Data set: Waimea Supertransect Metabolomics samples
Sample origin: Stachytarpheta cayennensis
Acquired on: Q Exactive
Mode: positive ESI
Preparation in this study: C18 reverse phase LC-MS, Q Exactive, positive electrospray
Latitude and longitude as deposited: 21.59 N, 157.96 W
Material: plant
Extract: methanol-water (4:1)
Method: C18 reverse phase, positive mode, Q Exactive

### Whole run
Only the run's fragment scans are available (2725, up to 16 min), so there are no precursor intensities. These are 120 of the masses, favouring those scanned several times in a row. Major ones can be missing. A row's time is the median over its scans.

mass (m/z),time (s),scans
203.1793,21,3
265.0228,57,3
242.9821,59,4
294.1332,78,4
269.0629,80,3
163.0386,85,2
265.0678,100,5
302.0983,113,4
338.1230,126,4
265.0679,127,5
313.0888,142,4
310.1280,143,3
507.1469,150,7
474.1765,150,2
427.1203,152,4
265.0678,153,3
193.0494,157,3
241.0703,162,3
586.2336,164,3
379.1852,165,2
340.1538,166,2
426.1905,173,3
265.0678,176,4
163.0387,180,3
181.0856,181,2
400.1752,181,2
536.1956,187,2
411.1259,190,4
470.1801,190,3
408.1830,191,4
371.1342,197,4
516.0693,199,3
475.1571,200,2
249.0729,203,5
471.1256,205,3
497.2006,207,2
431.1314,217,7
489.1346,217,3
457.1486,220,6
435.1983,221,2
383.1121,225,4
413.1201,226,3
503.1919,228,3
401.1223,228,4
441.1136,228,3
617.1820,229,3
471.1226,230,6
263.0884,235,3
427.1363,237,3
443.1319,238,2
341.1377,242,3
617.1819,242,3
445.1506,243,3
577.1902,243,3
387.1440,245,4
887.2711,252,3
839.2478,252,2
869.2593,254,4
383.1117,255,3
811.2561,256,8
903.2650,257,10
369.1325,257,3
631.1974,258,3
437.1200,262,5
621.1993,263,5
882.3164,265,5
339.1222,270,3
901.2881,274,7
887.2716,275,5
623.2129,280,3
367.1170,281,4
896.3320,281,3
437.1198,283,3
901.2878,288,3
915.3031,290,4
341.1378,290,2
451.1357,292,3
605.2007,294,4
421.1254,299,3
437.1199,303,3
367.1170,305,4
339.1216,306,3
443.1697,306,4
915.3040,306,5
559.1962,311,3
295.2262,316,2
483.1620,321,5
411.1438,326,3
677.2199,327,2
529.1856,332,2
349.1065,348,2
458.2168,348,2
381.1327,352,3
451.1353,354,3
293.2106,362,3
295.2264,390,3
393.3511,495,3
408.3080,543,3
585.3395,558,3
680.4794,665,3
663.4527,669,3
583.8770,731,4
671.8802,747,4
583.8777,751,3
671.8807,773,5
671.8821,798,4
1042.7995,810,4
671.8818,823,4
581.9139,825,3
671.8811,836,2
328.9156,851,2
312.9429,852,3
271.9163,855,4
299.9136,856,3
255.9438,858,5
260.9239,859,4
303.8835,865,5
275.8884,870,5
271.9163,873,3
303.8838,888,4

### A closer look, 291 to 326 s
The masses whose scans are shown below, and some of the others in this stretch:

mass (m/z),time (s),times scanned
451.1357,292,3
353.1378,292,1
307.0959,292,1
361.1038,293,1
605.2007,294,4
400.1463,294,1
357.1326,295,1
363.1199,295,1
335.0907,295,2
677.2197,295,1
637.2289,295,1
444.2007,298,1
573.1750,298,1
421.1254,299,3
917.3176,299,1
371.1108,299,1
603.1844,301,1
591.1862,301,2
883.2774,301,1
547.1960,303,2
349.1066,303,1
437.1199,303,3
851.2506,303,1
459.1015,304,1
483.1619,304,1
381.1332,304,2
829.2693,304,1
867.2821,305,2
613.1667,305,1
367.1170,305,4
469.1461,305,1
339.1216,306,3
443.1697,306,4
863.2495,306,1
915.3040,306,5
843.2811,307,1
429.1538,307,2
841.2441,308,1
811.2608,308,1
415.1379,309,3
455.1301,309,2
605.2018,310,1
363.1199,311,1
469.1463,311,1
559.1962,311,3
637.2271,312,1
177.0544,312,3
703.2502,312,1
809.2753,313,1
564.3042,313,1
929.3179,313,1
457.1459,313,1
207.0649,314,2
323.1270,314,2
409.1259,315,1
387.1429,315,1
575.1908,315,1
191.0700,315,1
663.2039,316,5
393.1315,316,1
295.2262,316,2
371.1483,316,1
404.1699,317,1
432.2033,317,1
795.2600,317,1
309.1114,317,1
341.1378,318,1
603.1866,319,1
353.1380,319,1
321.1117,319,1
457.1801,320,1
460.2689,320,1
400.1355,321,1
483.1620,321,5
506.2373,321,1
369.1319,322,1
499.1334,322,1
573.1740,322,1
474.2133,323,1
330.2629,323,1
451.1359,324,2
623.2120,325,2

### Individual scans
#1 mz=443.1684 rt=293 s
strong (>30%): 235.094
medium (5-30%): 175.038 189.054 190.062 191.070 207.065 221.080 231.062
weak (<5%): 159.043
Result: Ion formula probably C24H27O8+. A better scan would help confirm this. Much of the strong signal is not assigned to this ion.

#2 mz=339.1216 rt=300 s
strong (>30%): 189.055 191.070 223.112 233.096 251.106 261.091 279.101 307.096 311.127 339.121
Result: The ion is C20H19O5+.
Candidates, with the chance of each: Methyl tanshinonate, COC(=O)C1(C)CCCc2c1ccc1c2C(=O)C(=O)c2c(C)coc2-1 as [M+H]+: 0.19; COC(=O)c1cc(C)c2c3c1C(=O)CC14C(=O)OC(CC1C)C(C2)C34O as [M+H-H2O]+: 0.08; C=C1C(=O)C23CC1(O)CCC2C12C=CC(O)C(C)(C(=O)O1)C2C3C(=O)OC as [M+H-2H2O]+: 0.03; other: 0.70
Annotated peaks: 339.121 C20H19O5+ precursor; 279.101 C18H15O3+ (loss of C2H4O2); 261.091 C18H13O2+ (loss of C2H6O3); 251.106 C17H15O2+ (loss of C3H4O3); 233.096 C17H13O+; 223.112 C16H15O+; 191.070 C11H11O3+; 189.055 C11H9O3+

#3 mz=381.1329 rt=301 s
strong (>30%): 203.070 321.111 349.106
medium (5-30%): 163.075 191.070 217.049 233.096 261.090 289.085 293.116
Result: The ion is C22H21O6+.
Annotated peaks: 289.085 C19H13O3+ (loss of C3H8O3); 261.090 C18H13O2+; 233.096 C17H13O+; 217.049 C12H9O4+; 203.070 C12H11O3+; 191.070 C11H11O3+; 163.075 C10H11O2+

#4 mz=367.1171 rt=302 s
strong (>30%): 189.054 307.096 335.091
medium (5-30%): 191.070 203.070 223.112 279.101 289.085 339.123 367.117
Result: The ion is C21H19O6+.
Annotated peaks: 367.117 C21H19O6+ precursor; 339.123 C20H19O5+ (loss of CO); 335.091 C20H15O5+ (loss of CH4O); 307.096 C19H15O4+ (loss of C2H4O2); 279.101 C18H15O3+ (loss of C3H4O3); 223.112 C16H15O+; 203.070 C12H11O3+; 191.070 C11H11O3+; 189.054 C11H9O3+

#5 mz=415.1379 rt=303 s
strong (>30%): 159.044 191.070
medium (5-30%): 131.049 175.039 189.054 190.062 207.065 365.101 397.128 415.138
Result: The ion is C22H23O8+.
Annotated peaks: 415.138 C22H23O8+ precursor; 397.128 C22H21O7+ (loss of H2O); 365.101 C21H17O6+; 207.065 C11H11O4+; 191.070 C11H11O3+; 190.062 C11H10O3+•; 189.054 C11H9O3+; 175.039 C10H7O3+; 159.044 C10H7O2+; 131.049 C9H7O+

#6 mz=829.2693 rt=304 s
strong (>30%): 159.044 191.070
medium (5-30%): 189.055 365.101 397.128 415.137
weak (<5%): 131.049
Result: The ion is C44H45O16+. This ion alone may not settle the call.
Annotated peaks: 397.128 C22H21O7+; 191.070 C11H11O3+; 189.055 C11H9O3+; 159.044 C10H7O2+; 131.049 C9H7O+

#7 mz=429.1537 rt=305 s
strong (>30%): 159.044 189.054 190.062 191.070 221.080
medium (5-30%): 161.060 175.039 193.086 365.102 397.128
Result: C23H25O8+; most likely C23H24O8 as [M+H]+. No structure assigned.
Candidates for C23H24O8 [M+H]+, with the chance of each: COC(=O)C=Cc1ccc(OCOc2ccc(C=CC(=O)OC)cc2OC)c(OC)c1: 0.18; COC(=O)C=Cc1cc(OC)c2c(c1)C(C(=O)OC)C(c1ccc(OC)c(OC)c1)O2: 0.07; other: 0.75
Annotated peaks: 397.128 C22H21O7+ (loss of CH4O); 365.102 C21H17O6+; 221.080 C12H13O4+; 193.086 C11H13O3+; 191.070 C11H11O3+; 190.062 C11H10O3+•; 189.054 C11H9O3+; 175.039 C10H7O3+; 161.060 C10H9O2+; 159.044 C10H7O2+

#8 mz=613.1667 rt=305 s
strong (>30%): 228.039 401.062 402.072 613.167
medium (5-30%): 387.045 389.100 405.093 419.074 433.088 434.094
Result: Ion formula probably C32H30NaO11+. This ion alone may not settle the call.

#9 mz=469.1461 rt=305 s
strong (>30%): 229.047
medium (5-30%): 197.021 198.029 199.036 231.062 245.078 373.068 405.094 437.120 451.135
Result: Ion formula probably C23H26NaO9+. Possibly formed in the source.
Annotated peaks: 437.120 C22H22NaO8+ (loss of CH4O); 245.078 C12H14NaO4+; 231.062 C11H12NaO4+; 229.047 C11H10NaO4+; 199.036 C10H8NaO3+; 198.029 C10H7NaO3+•; 197.021 C10H6NaO3+

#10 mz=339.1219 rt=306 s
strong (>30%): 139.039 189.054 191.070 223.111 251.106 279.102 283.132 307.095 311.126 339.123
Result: The ion is C20H19O5+.
Annotated peaks: 339.123 C20H19O5+ precursor; 283.132 C18H19O3+ (loss of C2O2); 279.102 C18H15O3+ (loss of C2H4O2); 251.106 C17H15O2+ (loss of C3H4O3); 223.111 C16H15O+; 191.070 C11H11O3+; 189.054 C11H9O3+; 139.039 C7H7O3+

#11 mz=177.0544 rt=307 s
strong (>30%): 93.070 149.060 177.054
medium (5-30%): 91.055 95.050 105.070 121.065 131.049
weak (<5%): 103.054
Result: The ion is C10H9O3+. Likely class: Benzofurans.
Annotated peaks: 177.054 C10H9O3+ precursor; 149.060 C9H9O2+ (loss of CO); 131.049 C9H7O+ (loss of CH2O2); 121.065 C8H9O+ (loss of C2O2); 105.070 C8H9+ (loss of C2O3); 103.054 C8H7+ (loss of C2H2O3); 95.050 C6H7O+ (loss of C4H2O2); 93.070 C7H9+ (loss of C3O3); 91.055 C7H7+ (loss of C3H2O3)

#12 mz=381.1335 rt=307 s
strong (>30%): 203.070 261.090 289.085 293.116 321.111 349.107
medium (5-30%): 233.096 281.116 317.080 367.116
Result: The ion is C22H21O6+.
Annotated peaks: 349.107 C21H17O5+ (loss of CH4O); 317.080 C20H13O4+; 289.085 C19H13O3+ (loss of C3H8O3); 261.090 C18H13O2+; 233.096 C17H13O+; 203.070 C12H11O3+

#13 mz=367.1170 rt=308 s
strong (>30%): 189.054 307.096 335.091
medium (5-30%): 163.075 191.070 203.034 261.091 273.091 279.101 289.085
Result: The ion is C21H19O6+.
Annotated peaks: 335.091 C20H15O5+ (loss of CH4O); 307.096 C19H15O4+ (loss of C2H4O2); 289.085 C19H13O3+ (loss of C2H6O3); 279.101 C18H15O3+ (loss of C3H4O3); 273.091 C19H13O2+ (loss of C2H6O4); 261.091 C18H13O2+; 203.034 C11H7O4+; 191.070 C11H11O3+; 189.054 C11H9O3+; 163.075 C10H11O2+

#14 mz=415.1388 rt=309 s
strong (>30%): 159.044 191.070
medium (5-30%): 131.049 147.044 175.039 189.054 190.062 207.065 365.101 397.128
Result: The ion is C22H23O8+.
Annotated peaks: 397.128 C22H21O7+ (loss of H2O); 365.101 C21H17O6+; 207.065 C11H11O4+; 191.070 C11H11O3+; 190.062 C11H10O3+•; 189.054 C11H9O3+; 175.039 C10H7O3+; 159.044 C10H7O2+; 147.044 C9H7O2+; 131.049 C9H7O+

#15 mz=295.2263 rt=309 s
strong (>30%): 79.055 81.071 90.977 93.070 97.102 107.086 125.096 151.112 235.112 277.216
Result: The ion is C18H31O3+.
Annotated peaks: 277.216 C18H29O2+ (loss of H2O); 151.112 C10H15O+; 125.096 C8H13O+; 107.086 C8H11+; 97.102 C7H13+; 93.070 C7H9+; 81.071 C6H9+; 79.055 C6H7+

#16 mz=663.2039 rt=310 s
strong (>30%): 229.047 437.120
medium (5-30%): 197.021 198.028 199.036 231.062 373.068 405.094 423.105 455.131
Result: C33H36NaO13+; most likely C33H36O13 as [M+Na]+. No structure assigned.
Annotated peaks: 455.131 C22H24NaO9+; 437.120 C22H22NaO8+; 423.105 C21H20NaO8+; 373.068 C20H14NaO6+; 231.062 C11H12NaO4+; 229.047 C11H10NaO4+; 199.036 C10H8NaO3+; 198.028 C10H7NaO3+•; 197.021 C10H6NaO3+

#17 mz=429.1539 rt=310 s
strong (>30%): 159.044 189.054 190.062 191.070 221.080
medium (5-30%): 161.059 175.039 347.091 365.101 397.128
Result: C23H25O8+; most likely C23H24O8 as [M+H]+. No structure assigned.
Candidates for C23H24O8 [M+H]+, with the chance of each: COC(=O)C=Cc1ccc(OCOc2ccc(C=CC(=O)OC)cc2OC)c(OC)c1: 0.18; COC(=O)C=Cc1cc(OC)c2c(c1)C(C(=O)OC)C(c1ccc(OC)c(OC)c1)O2: 0.07; other: 0.75
Annotated peaks: 397.128 C22H21O7+ (loss of CH4O); 365.101 C21H17O6+; 347.091 C21H15O5+; 221.080 C12H13O4+; 191.070 C11H11O3+; 190.062 C11H10O3+•; 189.054 C11H9O3+; 175.039 C10H7O3+; 161.059 C10H9O2+; 159.044 C10H7O2+

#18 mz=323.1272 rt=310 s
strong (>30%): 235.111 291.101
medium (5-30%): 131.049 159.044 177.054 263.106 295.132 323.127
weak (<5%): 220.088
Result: Ion formula probably C20H19O4+.

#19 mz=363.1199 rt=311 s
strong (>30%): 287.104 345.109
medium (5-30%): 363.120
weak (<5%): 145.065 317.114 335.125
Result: C20H20NaO5+; most likely C20H20O5 as [M+Na]+. No structure assigned.
Annotated peaks: 363.120 C20H20NaO5+ precursor; 345.109 C20H18NaO4+ (loss of H2O); 335.125 C19H20NaO4+ (loss of CO); 287.104 C18H16NaO2+ (loss of C2H4O3); 145.065 C10H9O+

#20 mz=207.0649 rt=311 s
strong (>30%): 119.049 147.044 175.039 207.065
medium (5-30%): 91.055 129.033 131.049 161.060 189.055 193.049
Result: The ion is C11H11O4+.
Annotated peaks: 207.065 C11H11O4+ precursor; 193.049 C10H9O4+ (loss of CH2); 189.055 C11H9O3+ (loss of H2O); 175.039 C10H7O3+ (loss of CH4O); 161.060 C10H9O2+ (loss of CH2O2); 147.044 C9H7O2+ (loss of C2H4O2); 131.049 C9H7O+ (loss of C2H4O3); 129.033 C9H5O+ (loss of C2H6O3); 119.049 C8H7O+ (loss of C3H4O3); 91.055 C7H7+

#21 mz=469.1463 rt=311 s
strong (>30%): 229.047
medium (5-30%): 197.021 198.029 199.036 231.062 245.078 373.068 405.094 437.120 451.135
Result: Ion formula probably C23H26NaO9+. Possibly formed in the source.
Annotated peaks: 437.120 C22H22NaO8+ (loss of CH4O); 245.078 C12H14NaO4+; 231.062 C11H12NaO4+; 229.047 C11H10NaO4+; 199.036 C10H8NaO3+; 198.029 C10H7NaO3+•; 197.021 C10H6NaO3+

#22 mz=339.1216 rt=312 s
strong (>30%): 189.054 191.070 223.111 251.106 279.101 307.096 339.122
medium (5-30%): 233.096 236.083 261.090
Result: The ion is C20H19O5+.
Annotated peaks: 339.122 C20H19O5+ precursor; 307.096 C19H15O4+ (loss of CH4O); 279.101 C18H15O3+ (loss of C2H4O2); 251.106 C17H15O2+ (loss of C3H4O3); 236.083 C16H12O2+•; 233.096 C17H13O+; 223.111 C16H15O+; 191.070 C11H11O3+; 189.054 C11H9O3+

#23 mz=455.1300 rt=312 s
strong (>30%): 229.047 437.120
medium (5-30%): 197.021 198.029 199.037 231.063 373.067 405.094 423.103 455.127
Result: Ion formula probably C22H24NaO9+.
Annotated peaks: 455.127 C22H24NaO9+ precursor; 437.120 C22H22NaO8+ (loss of H2O); 231.063 C11H12NaO4+; 229.047 C11H10NaO4+; 199.037 C10H8NaO3+; 198.029 C10H7NaO3+•; 197.021 C10H6NaO3+

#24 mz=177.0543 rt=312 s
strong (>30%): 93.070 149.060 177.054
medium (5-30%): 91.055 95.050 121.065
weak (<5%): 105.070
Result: The ion is C10H9O3+. Likely class: Benzofurans.
Annotated peaks: 177.054 C10H9O3+ precursor; 149.060 C9H9O2+ (loss of CO); 121.065 C8H9O+ (loss of C2O2); 105.070 C8H9+ (loss of C2O3); 95.050 C6H7O+ (loss of C4H2O2); 93.070 C7H9+ (loss of C3O3); 91.055 C7H7+ (loss of C3H2O3)

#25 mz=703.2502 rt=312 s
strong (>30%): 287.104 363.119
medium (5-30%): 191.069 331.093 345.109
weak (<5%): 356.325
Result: Comes out with scan 19, and together they fit one molecule, C20H20O5, as [M+Na]+ there and [2M+Na]+ here. Going by this scan only: No confident formula. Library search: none.

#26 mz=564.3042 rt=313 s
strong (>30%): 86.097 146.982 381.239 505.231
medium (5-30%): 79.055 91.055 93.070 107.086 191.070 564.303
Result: Likely the lipid LPC 20:5 (C28H48NO7P, [M+Na]+).
Annotated peaks: 564.303 C28H48NNaO7P+ precursor; 191.070 C11H11O3+; 146.982 C2H5NaO4P+; 107.086 C8H11+; 93.070 C7H9+; 91.055 C7H7+; 86.097 C5H12N+; 79.055 C6H7+

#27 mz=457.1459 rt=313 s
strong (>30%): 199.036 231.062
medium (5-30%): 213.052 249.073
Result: C22H26NaO9+; most likely C22H26O9 as [M+Na]+. No structure assigned.
Annotated peaks: 249.073 C11H14NaO5+; 231.062 C11H12NaO4+; 213.052 C11H10NaO3+; 199.036 C10H8NaO3+

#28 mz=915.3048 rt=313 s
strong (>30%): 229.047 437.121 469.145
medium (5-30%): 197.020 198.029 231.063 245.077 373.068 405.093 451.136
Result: Ion formula probably C46H52NaO18+.
Annotated peaks: 469.145 C32H21O4+; 451.136 C23H24NaO8+; 437.121 C22H22NaO8+; 373.068 C20H14NaO6+; 231.063 C11H12NaO4+; 229.047 C11H10NaO4+; 198.029 C10H7NaO3+•; 197.020 C10H6NaO3+

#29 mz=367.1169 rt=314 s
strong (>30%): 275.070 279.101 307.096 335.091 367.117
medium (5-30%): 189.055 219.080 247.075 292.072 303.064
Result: The ion is C21H19O6+.
Annotated peaks: 367.117 C21H19O6+ precursor; 335.091 C20H15O5+ (loss of CH4O); 307.096 C19H15O4+ (loss of C2H4O2); 279.101 C18H15O3+ (loss of C3H4O3); 275.070 C18H11O3+ (loss of C3H8O3); 247.075 C17H11O2+; 219.080 C16H11O+; 189.055 C11H9O3+

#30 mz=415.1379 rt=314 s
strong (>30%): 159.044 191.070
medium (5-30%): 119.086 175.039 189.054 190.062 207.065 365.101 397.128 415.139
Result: The ion is C22H23O8+.
Annotated peaks: 415.139 C22H23O8+ precursor; 397.128 C22H21O7+ (loss of H2O); 365.101 C21H17O6+; 207.065 C11H11O4+; 191.070 C11H11O3+; 190.062 C11H10O3+•; 189.054 C11H9O3+; 175.039 C10H7O3+; 159.044 C10H7O2+; 119.086 C9H11+

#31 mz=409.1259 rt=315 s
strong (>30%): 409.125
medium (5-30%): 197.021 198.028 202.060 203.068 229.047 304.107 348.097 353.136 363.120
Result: C21H22NaO7+; most likely C21H22O7 as [M+Na]+. No structure assigned.
Annotated peaks: 409.125 C21H22NaO7+ precursor; 363.120 C20H20NaO5+ (loss of CH2O2); 353.136 C19H22NaO5+ (loss of C2O2); 348.097 C19H17NaO5+•; 304.107 C18H17NaO3+•; 229.047 C11H10NaO4+; 203.068 C10H12NaO3+; 202.060 C10H11NaO3+•; 198.028 C10H7NaO3+•; 197.021 C10H6NaO3+

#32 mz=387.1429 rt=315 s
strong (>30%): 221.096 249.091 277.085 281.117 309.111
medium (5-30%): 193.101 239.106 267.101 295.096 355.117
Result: Elutes with scan 31, and together they fit one molecule, C21H22O7, as [M+Na]+ there and [M+H]+ here. So this ion is probably C21H23O7+.
Candidates for C21H22O7 [M+H]+, with the chance of each: C=C1C(=O)C23CC1(OC)CCC2C12C=CC(=O)C(C)(C(=O)O1)C2C3C(=O)OC: 0.32; other: 0.68
Annotated peaks: 295.096 C18H15O4+ (loss of C3H8O3); 281.117 C18H17O3+; 277.085 C18H13O3+; 267.101 C17H15O3+; 249.091 C17H13O2+; 239.106 C16H15O2+; 221.096 C16H13O+; 193.101 C15H13+

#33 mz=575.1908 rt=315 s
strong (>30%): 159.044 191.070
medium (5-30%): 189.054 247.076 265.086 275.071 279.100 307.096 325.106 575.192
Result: C32H31O10+; most likely C32H30O10 as [M+H]+. No structure assigned. A better scan would help confirm this.
Annotated peaks: 575.192 C32H31O10+ precursor; 275.071 C18H11O3+; 265.086 C17H13O3+; 247.076 C17H11O2+; 191.070 C11H11O3+; 189.054 C11H9O3+; 159.044 C10H7O2+

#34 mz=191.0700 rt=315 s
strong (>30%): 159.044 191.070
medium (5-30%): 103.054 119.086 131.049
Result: The ion is C11H11O3+.
Annotated peaks: 191.070 C11H11O3+ precursor; 159.044 C10H7O2+ (loss of CH4O); 131.049 C9H7O+ (loss of C2H4O2); 119.086 C9H11+ (loss of C2O3); 103.054 C8H7+ (loss of C3H4O3)

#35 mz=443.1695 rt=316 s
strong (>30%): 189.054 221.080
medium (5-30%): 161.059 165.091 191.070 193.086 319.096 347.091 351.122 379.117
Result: Ion formula probably C24H27O8+.
Annotated peaks: 347.091 C21H15O5+; 221.080 C12H13O4+; 193.086 C11H13O3+; 191.070 C11H11O3+; 189.054 C11H9O3+; 165.091 C10H13O2+; 161.059 C10H9O2+

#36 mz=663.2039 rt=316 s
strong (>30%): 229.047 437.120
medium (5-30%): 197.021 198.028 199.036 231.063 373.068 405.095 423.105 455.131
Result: C33H36NaO13+; most likely C33H36O13 as [M+Na]+. No structure assigned.
Annotated peaks: 455.131 C22H24NaO9+; 423.105 C21H20NaO8+; 405.095 C21H18NaO7+; 373.068 C20H14NaO6+; 231.063 C11H12NaO4+; 229.047 C11H10NaO4+; 199.036 C10H8NaO3+; 197.021 C10H6NaO3+

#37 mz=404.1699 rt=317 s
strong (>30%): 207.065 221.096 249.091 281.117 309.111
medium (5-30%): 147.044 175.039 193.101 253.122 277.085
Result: Comes out with scan 31, and together they fit one molecule, C21H22O7, as [M+Na]+ there and [M+NH4]+ here. So this ion is probably C21H26NO7+.
Annotated peaks: 309.111 C19H17O4+; 281.117 C18H17O3+; 277.085 C18H13O3+; 253.122 C17H17O2+; 221.096 C16H13O+; 207.065 C11H11O4+; 193.101 C15H13+; 175.039 C10H7O3+; 147.044 C9H7O2+

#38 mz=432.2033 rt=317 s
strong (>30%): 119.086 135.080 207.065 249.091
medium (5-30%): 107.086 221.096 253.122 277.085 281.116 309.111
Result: Probably not a sample metabolite as such: calcium adduct ion, CaC17H34N3O7+.

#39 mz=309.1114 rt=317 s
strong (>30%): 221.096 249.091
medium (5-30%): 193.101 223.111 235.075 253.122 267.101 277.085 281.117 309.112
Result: Ion formula probably C19H17O4+.
Annotated peaks: 309.112 C19H17O4+ precursor; 281.117 C18H17O3+ (loss of CO); 267.101 C17H15O3+ (loss of C2H2O); 253.122 C17H17O2+ (loss of C2O2); 249.091 C17H13O2+ (loss of C2H4O2); 235.075 C16H11O2+ (loss of C3H6O2); 223.111 C16H15O+ (loss of C3H2O3); 221.096 C16H13O+ (loss of C3H4O3); 193.101 C15H13+

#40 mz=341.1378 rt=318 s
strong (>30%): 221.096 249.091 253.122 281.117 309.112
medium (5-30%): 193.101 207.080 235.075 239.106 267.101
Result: The ion is C20H21O5+.
Annotated peaks: 309.112 C19H17O4+ (loss of CH4O); 281.117 C18H17O3+ (loss of C2H4O2); 267.101 C17H15O3+ (loss of C3H6O2); 253.122 C17H17O2+ (loss of C3H4O3); 249.091 C17H13O2+ (loss of C3H8O3); 239.106 C16H15O2+; 235.075 C16H11O2+; 221.096 C16H13O+; 207.080 C15H11O+; 193.101 C15H13+

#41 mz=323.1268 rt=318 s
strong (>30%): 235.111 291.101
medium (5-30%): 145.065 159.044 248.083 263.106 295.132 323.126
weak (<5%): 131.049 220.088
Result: Ion formula probably C20H19O4+.
Annotated peaks: 323.126 C20H19O4+ precursor; 291.101 C19H15O3+ (loss of CH4O); 263.106 C18H15O2+ (loss of C2H4O2); 235.111 C17H15O+ (loss of C3H4O3); 159.044 C10H7O2+; 145.065 C10H9O+; 131.049 C9H7O+

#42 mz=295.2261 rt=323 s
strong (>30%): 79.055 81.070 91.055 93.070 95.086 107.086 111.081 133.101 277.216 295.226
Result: The ion is C18H31O3+.
Annotated peaks: 295.226 C18H31O3+ precursor; 277.216 C18H29O2+ (loss of H2O); 133.101 C10H13+; 111.081 C7H11O+; 107.086 C8H11+; 95.086 C7H11+; 93.070 C7H9+; 91.055 C7H7+; 81.070 C6H9+; 79.055 C6H7+

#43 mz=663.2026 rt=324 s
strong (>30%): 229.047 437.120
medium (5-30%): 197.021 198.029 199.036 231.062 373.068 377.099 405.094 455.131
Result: C33H36NaO13+; most likely C33H36O13 as [M+Na]+. No structure assigned.
Annotated peaks: 455.131 C22H24NaO9+; 437.120 C22H22NaO8+; 377.099 C20H18NaO6+; 373.068 C20H14NaO6+; 231.062 C11H12NaO4+; 229.047 C11H10NaO4+; 199.036 C10H8NaO3+; 197.021 C10H6NaO3+

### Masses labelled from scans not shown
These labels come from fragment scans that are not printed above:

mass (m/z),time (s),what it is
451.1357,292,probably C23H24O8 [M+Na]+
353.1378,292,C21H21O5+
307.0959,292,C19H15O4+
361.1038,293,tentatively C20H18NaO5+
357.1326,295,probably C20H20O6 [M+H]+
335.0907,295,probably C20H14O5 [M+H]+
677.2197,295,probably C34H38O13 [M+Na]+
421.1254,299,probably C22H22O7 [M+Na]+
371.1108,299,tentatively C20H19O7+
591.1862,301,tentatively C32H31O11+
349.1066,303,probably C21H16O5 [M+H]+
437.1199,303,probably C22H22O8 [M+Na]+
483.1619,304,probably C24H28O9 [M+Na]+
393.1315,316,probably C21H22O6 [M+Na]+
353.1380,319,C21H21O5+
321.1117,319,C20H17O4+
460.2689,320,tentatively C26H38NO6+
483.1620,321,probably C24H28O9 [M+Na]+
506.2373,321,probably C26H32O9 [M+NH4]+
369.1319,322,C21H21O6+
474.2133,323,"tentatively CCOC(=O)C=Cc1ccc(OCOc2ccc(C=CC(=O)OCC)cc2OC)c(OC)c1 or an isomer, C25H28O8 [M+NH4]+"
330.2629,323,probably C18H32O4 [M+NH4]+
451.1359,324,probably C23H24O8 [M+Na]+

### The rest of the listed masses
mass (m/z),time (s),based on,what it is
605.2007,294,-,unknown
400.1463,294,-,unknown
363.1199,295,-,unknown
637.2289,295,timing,probably [M+H-H2O]+ of the molecule that gives 677.2197 (C34H38O13)
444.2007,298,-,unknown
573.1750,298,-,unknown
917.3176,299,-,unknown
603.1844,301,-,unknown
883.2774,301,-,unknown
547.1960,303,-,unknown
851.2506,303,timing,probably [2M+Na]+ of the molecule that gives 437.1199 (C22H22O8)
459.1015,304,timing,probably [M+2Na-H]+ of the molecule that gives 437.1199 (C22H22O8)
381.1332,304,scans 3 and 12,C22H21O6+
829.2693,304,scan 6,probably C44H45O16+
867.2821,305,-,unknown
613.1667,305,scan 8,tentatively C32H30NaO11+
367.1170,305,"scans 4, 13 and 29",C21H19O6+
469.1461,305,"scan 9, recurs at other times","tentatively C23H26NaO9+ (perhaps background, or a peak's tail)"
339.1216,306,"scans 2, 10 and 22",C20H19O5+
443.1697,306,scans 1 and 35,tentatively C24H27O8+ (the spectrum may be mixed)
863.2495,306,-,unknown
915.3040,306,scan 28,tentatively C46H52NaO18+
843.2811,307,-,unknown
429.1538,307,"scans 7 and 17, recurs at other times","probably C23H24O8 [M+H]+ (perhaps background, or a peak's tail)"
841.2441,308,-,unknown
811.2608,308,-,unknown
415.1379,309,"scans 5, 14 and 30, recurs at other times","C22H23O8+ (perhaps background, or a peak's tail)"
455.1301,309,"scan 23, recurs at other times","tentatively C22H24NaO9+ (perhaps background, or a peak's tail)"
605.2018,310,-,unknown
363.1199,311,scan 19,probably C20H20O5 [M+Na]+
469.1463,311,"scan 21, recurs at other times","tentatively C23H26NaO9+ (perhaps background, or a peak's tail)"
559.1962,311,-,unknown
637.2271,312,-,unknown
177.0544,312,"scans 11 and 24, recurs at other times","C10H9O3+ (perhaps background, or a peak's tail)"
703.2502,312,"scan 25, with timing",probably [2M+Na]+ of the molecule that gives 363.1199 (C20H20O5)
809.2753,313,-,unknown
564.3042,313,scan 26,"likely LPC 20:5, C28H48NO7P [M+Na]+"
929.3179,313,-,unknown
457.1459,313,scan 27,probably C22H26O9 [M+Na]+
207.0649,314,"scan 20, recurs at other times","C11H11O4+ (perhaps background, or a peak's tail)"
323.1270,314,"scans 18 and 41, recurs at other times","tentatively C20H19O4+ (perhaps background, or a peak's tail)"
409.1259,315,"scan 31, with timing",probably [M+Na]+ of the molecule that gives 387.1429 (C21H22O7)
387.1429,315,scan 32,probably C21H22O7 [M+H]+
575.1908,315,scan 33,probably C32H30O10 [M+H]+
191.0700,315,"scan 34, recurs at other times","C11H11O3+ (perhaps background, or a peak's tail)"
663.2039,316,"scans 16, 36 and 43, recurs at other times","probably C33H36O13 [M+Na]+ (perhaps background, or a peak's tail)"
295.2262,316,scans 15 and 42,C18H31O3+
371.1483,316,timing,probably [M+H]+ of the molecule that gives 393.1315 (C21H22O6)
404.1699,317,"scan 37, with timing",probably [M+NH4]+ of the molecule that gives 387.1429 (C21H22O7)
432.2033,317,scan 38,probably a calcium adduct ion
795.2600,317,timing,probably [2M+Na]+ of the molecule that gives 387.1429 (C21H22O7)
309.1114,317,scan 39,tentatively C19H17O4+
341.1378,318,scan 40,C20H21O5+
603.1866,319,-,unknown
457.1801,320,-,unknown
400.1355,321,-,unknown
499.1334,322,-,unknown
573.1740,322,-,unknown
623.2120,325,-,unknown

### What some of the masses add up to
- At 295 s, 2 masses probably come from one molecule, C34H38O13: 677.2197 [M+Na]+ and 637.2289 [M+H-H2O]+.
- At 303 s, 3 masses probably come from one molecule, C22H22O8: 437.1199 [M+Na]+, 459.1015 [M+2Na-H]+ and 851.2506 [2M+Na]+.
- At 311 s, 2 masses probably come from one molecule, C20H20O5: 363.1199 [M+Na]+ and 703.2502 [2M+Na]+.
- At 315 s, 4 masses probably come from one molecule, C21H22O7: 387.1429 [M+H]+, 409.1259 [M+Na]+, 404.1699 [M+NH4]+ and 795.2600 [2M+Na]+.
- At 316 s, 2 masses probably come from one molecule, C21H22O6: 393.1315 [M+Na]+ and 371.1483 [M+H]+.